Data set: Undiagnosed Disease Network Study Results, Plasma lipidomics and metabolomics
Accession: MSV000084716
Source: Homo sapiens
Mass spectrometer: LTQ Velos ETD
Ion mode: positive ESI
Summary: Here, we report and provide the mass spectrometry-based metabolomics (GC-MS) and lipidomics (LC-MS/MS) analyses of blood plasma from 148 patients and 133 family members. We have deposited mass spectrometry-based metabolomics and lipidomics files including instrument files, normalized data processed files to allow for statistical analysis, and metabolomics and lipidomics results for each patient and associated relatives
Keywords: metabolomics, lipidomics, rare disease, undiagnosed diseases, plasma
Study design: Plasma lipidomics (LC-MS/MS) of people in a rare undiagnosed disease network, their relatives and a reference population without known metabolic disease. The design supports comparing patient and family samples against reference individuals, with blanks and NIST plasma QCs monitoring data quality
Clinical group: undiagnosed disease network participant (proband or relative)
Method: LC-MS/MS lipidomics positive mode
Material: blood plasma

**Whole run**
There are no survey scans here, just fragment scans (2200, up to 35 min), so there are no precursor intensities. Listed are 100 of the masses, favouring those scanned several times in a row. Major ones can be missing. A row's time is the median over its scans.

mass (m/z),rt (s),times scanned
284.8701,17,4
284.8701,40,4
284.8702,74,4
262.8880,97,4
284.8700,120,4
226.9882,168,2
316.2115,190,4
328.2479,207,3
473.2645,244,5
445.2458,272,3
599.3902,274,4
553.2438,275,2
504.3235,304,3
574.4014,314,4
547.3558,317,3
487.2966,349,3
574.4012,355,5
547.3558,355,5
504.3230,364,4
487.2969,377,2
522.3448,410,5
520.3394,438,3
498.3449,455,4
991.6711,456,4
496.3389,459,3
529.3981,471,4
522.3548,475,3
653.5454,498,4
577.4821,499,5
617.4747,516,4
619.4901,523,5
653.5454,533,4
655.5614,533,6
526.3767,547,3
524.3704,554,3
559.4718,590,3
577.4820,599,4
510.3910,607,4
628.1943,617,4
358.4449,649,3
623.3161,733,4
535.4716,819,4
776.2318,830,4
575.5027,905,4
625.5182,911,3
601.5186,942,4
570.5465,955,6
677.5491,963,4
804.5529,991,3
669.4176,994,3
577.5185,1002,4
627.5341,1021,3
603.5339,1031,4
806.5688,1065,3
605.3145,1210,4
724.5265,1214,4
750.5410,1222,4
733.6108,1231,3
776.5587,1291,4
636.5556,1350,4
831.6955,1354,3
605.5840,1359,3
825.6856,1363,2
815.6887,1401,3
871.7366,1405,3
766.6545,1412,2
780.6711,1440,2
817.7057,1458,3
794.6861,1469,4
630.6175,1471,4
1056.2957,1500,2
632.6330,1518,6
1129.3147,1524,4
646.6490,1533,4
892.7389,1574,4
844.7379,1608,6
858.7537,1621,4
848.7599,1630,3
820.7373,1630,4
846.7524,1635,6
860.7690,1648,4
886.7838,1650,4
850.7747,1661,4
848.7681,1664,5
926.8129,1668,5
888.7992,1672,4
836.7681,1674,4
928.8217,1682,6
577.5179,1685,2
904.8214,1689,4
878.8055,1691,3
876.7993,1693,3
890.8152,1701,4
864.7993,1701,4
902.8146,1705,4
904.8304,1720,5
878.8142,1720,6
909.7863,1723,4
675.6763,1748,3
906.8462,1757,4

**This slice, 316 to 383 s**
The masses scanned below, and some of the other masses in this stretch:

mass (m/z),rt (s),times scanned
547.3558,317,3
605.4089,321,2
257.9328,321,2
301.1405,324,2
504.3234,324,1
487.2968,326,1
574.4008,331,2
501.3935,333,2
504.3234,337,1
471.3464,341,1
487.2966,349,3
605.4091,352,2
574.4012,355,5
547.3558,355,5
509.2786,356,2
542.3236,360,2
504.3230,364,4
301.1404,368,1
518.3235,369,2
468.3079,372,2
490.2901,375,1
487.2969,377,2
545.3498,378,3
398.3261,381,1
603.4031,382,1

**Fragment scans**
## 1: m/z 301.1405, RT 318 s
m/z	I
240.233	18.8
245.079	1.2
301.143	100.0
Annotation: The ion is C16H22NaO4+. Another ion of the same compound would help confirm this.

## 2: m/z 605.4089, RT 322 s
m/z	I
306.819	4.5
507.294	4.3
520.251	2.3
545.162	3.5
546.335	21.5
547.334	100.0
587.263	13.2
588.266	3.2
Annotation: Mass differences fit C3H9N to 546.335. Tentative formulas, best first: C41H53N2O2+ 0.14. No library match.

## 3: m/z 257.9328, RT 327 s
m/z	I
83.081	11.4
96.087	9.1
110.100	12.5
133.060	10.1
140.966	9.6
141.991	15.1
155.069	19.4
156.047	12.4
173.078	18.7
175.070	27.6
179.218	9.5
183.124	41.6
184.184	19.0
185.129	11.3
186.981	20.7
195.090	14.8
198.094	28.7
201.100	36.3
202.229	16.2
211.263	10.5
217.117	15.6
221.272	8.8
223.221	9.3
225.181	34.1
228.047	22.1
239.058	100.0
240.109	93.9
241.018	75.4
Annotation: No formula scored well. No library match.

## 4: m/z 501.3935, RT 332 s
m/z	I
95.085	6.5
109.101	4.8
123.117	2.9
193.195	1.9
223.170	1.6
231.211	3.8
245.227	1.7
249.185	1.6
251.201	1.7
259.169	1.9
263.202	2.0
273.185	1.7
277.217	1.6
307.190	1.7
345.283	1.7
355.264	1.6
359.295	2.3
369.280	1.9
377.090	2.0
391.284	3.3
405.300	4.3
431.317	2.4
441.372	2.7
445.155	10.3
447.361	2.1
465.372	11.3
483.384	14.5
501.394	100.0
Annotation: The ion is C32H53O4+. Confidence 0.92.
Annotated peaks: 95.085 C7H11+; 109.101 C8H13+; 123.117 C9H15+; 193.195 C14H25+; 223.170 C14H23O2+; 231.211 C17H27+; 245.227 C18H29+; 249.185 C16H25O2+; 251.201 C16H27O2+; 259.169 C17H23O2+; 263.202 C17H27O2+; 273.185 C18H25O2+; 277.217 C18H29O2+; 307.190 C18H27O4+; 355.264 C24H35O2+; 359.295 C24H39O2+; 369.280 C25H37O2+; 391.284 C24H39O4+; 405.300 C25H41O4+ loss of C7H12; 431.317 C27H43O4+ loss of C5H10; 441.372 C30H49O2+ loss of C2H4O2; 447.361 C32H47O+ loss of 3 H2O; 465.372 C32H49O2+ loss of 2 H2O; 483.384 C32H51O3+ loss of H2O; 501.394 precursor

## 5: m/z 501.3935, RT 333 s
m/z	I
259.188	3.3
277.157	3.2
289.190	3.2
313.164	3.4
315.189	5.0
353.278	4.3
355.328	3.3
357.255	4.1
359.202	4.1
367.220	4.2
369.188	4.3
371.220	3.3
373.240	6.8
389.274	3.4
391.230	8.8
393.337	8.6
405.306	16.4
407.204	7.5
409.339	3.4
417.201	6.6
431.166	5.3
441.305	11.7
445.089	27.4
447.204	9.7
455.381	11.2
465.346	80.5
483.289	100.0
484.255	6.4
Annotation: The ion is C32H53O4+. This scan alone may not settle the call. Much of the strong signal is not assigned to this ion.

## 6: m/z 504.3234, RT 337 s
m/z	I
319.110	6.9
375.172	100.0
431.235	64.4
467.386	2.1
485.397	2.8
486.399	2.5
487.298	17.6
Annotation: Best ion formula, uncertain: C29H47NO4P+. Confidence 0.59.
Annotated peaks: 319.110 C17H20O4P+; 375.172 C21H28O4P+; 431.235 C25H36O4P+ loss of C4H11N; 487.298 C29H44O4P+ loss of NH3
Structure candidates for C29H43O4P [M+NH4]+, most likely first: CC(C)(C)c1cc2c(c(C(C)(C)C)c1)OP(=O)(O)Oc1c(cc(C(C)(C)C)cc1C(C)(C)C)C2 (0.47); other (0.53)

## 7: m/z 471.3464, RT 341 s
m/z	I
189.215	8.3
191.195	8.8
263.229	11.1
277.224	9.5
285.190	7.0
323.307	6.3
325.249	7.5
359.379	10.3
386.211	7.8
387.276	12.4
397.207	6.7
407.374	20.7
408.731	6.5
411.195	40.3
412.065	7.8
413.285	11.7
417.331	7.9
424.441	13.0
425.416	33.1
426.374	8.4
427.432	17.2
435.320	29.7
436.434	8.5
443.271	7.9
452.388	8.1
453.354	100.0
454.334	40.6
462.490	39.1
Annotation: Best ion formula, uncertain: C30H47O4+. This scan alone may not settle the call. Much of the strong signal is not assigned to this ion.

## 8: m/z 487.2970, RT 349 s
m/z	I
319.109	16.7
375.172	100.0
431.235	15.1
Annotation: [M+H]+ of C29H43O4P; best candidate, uncertain: CC(C)(C)c1cc2c(c(C(C)(C)C)c1)OP(=O)(O)Oc1c(cc(C(C)(C)C)cc1C(C)(C)C)C2. Confidence 0.54. Likely class: Organic phosphoric acids and derivatives.
Annotated peaks: 319.109 C17H20O4P+; 375.172 C21H28O4P+; 431.235 C25H36O4P+ loss of C4H8
Structure candidates for C29H43O4P [M+H]+, most likely first: CC(C)(C)c1cc2c(c(C(C)(C)C)c1)OP(=O)(O)Oc1c(cc(C(C)(C)C)cc1C(C)(C)C)C2 (0.54); CC(C)(C)c1ccc2c(C(C)(C)C)c1Cc1c(C(C)(C)C)ccc(c1C(C)(C)C)OP(=O)(O)O2 (0.04); COP1(=O)Oc2c(cc(C(C)(C)C)cc2C(C)(C)C)-c2cc(C(C)(C)C)cc(C(C)(C)C)c2O1 (0.04); CC(C)(C)c1cc2c(c(C(C)(C)C)c1)Cc1c(cc(C(C)(C)C)cc1C(C)(C)C)OP(=O)(O)O2 (0.04); other (0.34)

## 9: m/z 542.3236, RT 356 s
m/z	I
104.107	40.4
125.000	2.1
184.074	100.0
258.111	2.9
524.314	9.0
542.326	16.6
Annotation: Lipid: LPC 20:5 (C28H48NO7P, [M+H]+).
Annotated peaks: 104.107 C5H14NO+; 184.074 C5H15NO4P+; 524.314 C28H47NO6P+ loss of H2O; 542.326 precursor

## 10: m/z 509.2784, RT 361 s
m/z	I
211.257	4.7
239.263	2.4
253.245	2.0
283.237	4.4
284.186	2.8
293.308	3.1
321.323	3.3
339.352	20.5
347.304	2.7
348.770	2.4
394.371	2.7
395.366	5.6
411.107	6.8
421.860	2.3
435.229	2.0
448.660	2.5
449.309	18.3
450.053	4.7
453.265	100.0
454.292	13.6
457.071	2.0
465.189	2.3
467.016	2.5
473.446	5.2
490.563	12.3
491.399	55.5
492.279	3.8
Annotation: The ion is C29H43NaO4P+. Another ion of the same compound would help confirm this. Much of the strong signal is not assigned to this ion.

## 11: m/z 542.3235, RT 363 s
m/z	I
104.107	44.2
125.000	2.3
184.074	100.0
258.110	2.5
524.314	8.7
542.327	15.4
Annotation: Level 3: LPC 20:5 | C28H48NO7P | [M+H]+. The chain is known only by its carbons and double bonds.
Annotated peaks: 104.107 C5H14NO+; 184.074 C5H15NO4P+; 524.314 C28H47NO6P+ loss of H2O; 542.327 precursor

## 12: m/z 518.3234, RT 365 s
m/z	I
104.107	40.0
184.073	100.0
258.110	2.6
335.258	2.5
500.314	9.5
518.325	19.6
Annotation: lysophosphatidylcholine; LPC 18:3; C26H48NO7P; [M+H]+.
Annotated peaks: 104.107 C5H14NO+; 184.073 C5H15NO4P+; 500.314 C26H47NO6P+ loss of H2O; 518.325 precursor

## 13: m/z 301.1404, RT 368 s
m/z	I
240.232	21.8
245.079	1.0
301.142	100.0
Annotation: The ion is C16H22NaO4+. Another ion of the same compound would help confirm this.

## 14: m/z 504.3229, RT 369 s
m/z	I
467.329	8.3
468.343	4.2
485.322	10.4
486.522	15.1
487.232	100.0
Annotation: Best ion formula, uncertain: C29H47NO4P+. This scan alone may not settle the call. Much of the strong signal is not assigned to this ion.

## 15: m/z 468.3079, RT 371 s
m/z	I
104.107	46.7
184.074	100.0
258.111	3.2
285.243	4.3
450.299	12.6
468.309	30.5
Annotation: Lipid: LPC 14:0 (C22H46NO7P, [M+H]+). The spectrum gives chain length, not branching or attachment site.
Annotated peaks: 104.107 C5H14NO+; 184.074 C5H15NO4P+; 285.243 C17H33O3+; 450.299 C22H45NO6P+ loss of H2O; 468.309 precursor

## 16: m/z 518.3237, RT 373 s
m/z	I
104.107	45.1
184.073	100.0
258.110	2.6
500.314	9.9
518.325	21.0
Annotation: Fragments are those of a lysophosphatidylcholine. Mass fits LPC 18:3, C26H48NO7P, as [M+H]+. The chain is known only by its carbons and double bonds.
Annotated peaks: 104.107 C5H14NO+; 184.073 C5H15NO4P+; 500.314 C26H47NO6P+ loss of H2O; 518.325 precursor

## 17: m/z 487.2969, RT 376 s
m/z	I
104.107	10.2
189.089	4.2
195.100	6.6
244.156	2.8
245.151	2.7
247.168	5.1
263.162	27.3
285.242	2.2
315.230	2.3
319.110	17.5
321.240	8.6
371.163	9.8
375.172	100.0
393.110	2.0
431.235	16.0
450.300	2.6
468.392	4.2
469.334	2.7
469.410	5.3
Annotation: [M+H]+ of C29H43O4P; best candidate, uncertain: CC(C)(C)c1cc2c(c(C(C)(C)C)c1)OP(=O)(O)Oc1c(cc(C(C)(C)C)cc1C(C)(C)C)C2. This scan alone may not settle the call. Confidence 0.60.
Annotated peaks: 319.110 C17H20O4P+; 375.172 C21H28O4P+; 431.235 C25H36O4P+ loss of C4H8
Structure candidates for C29H43O4P [M+H]+, most likely first: CC(C)(C)c1cc2c(c(C(C)(C)C)c1)OP(=O)(O)Oc1c(cc(C(C)(C)C)cc1C(C)(C)C)C2 (0.60); other (0.40)

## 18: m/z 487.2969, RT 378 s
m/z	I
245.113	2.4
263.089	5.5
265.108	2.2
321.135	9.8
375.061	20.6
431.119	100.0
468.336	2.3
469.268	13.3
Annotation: The ion is C29H44O4P+. This scan alone may not settle the call. Much of the strong signal is not assigned to this ion.

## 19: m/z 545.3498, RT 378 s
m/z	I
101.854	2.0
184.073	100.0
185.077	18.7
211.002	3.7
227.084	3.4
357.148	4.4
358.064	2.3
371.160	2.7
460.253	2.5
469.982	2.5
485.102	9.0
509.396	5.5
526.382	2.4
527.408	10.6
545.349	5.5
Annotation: Best ion formula, uncertain: C31H50N2O4P+. Another ion of the same compound would help confirm this. Confidence 0.55.
Annotated peaks: 184.073 C5H15NO4P+; 545.349 precursor

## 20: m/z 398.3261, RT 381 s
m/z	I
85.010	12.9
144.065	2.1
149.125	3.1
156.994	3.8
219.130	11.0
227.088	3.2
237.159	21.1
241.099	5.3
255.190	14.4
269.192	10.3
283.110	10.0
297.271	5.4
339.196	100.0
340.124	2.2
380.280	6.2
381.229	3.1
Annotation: Best ion formula, uncertain: C23H44NO4+. This scan alone may not settle the call. Much of the strong signal is not assigned to this ion.

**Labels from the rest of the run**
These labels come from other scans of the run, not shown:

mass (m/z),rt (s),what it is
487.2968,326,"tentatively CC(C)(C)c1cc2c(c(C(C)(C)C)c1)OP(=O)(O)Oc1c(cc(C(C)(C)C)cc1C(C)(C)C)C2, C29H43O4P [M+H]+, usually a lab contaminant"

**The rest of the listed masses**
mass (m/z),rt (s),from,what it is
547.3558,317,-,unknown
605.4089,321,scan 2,unknown
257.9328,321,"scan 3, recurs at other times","unknown (perhaps background, or a peak's tail)"
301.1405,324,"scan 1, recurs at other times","probably C16H22NaO4+ (perhaps background, or a peak's tail)"
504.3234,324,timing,"probably [M+NH4]+ of the molecule that gives 487.2968 (C29H43O4P), usually a lab contaminant"
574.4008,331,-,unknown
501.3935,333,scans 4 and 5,C32H53O4+
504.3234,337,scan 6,tentatively C29H47NO4P+
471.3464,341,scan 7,tentatively C30H47O4+ (the spectrum may be mixed)
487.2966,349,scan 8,"tentatively CC(C)(C)c1cc2c(c(C(C)(C)C)c1)OP(=O)(O)Oc1c(cc(C(C)(C)C)cc1C(C)(C)C)C2, C29H43O4P [M+H]+, usually a lab contaminant"
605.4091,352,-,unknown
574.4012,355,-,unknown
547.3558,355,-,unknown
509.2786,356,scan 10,probably C29H43NaO4P+ (the spectrum may be mixed)
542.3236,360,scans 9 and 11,"LPC 20:5, C28H48NO7P [M+H]+"
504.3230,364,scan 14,tentatively C29H47NO4P+ (the spectrum may be mixed)
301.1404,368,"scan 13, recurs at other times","probably C16H22NaO4+ (perhaps background, or a peak's tail)"
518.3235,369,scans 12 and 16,"LPC 18:3, C26H48NO7P [M+H]+"
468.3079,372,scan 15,"LPC 14:0, C22H46NO7P [M+H]+"
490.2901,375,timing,probably [M+Na]+ of the molecule that gives 468.3079 (LPC 14:0)
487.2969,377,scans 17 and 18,"tentatively CC(C)(C)c1cc2c(c(C(C)(C)C)c1)OP(=O)(O)Oc1c(cc(C(C)(C)C)cc1C(C)(C)C)C2, C29H43O4P [M+H]+, usually a lab contaminant"
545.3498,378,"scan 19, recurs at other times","tentatively C31H50N2O4P+ (perhaps background, or a peak's tail)"
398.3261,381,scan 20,tentatively C23H44NO4+ (the spectrum may be mixed)
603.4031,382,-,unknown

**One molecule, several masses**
- At 326 s, 2 masses probably come from one molecule, tentatively CC(C)(C)c1cc2c(c(C(C)(C)C)c1)OP(=O)(O)Oc1c(cc(C(C)(C)C)cc1C(C)(C)C)C2 (C29H43O4P), usually a lab contaminant: 487.2968 [M+H]+ and 504.3234 [M+NH4]+.
- At 372 s, 2 masses probably come from one molecule, LPC 14:0 (C22H46NO7P): 468.3079 [M+H]+ and 490.2901 [M+Na]+.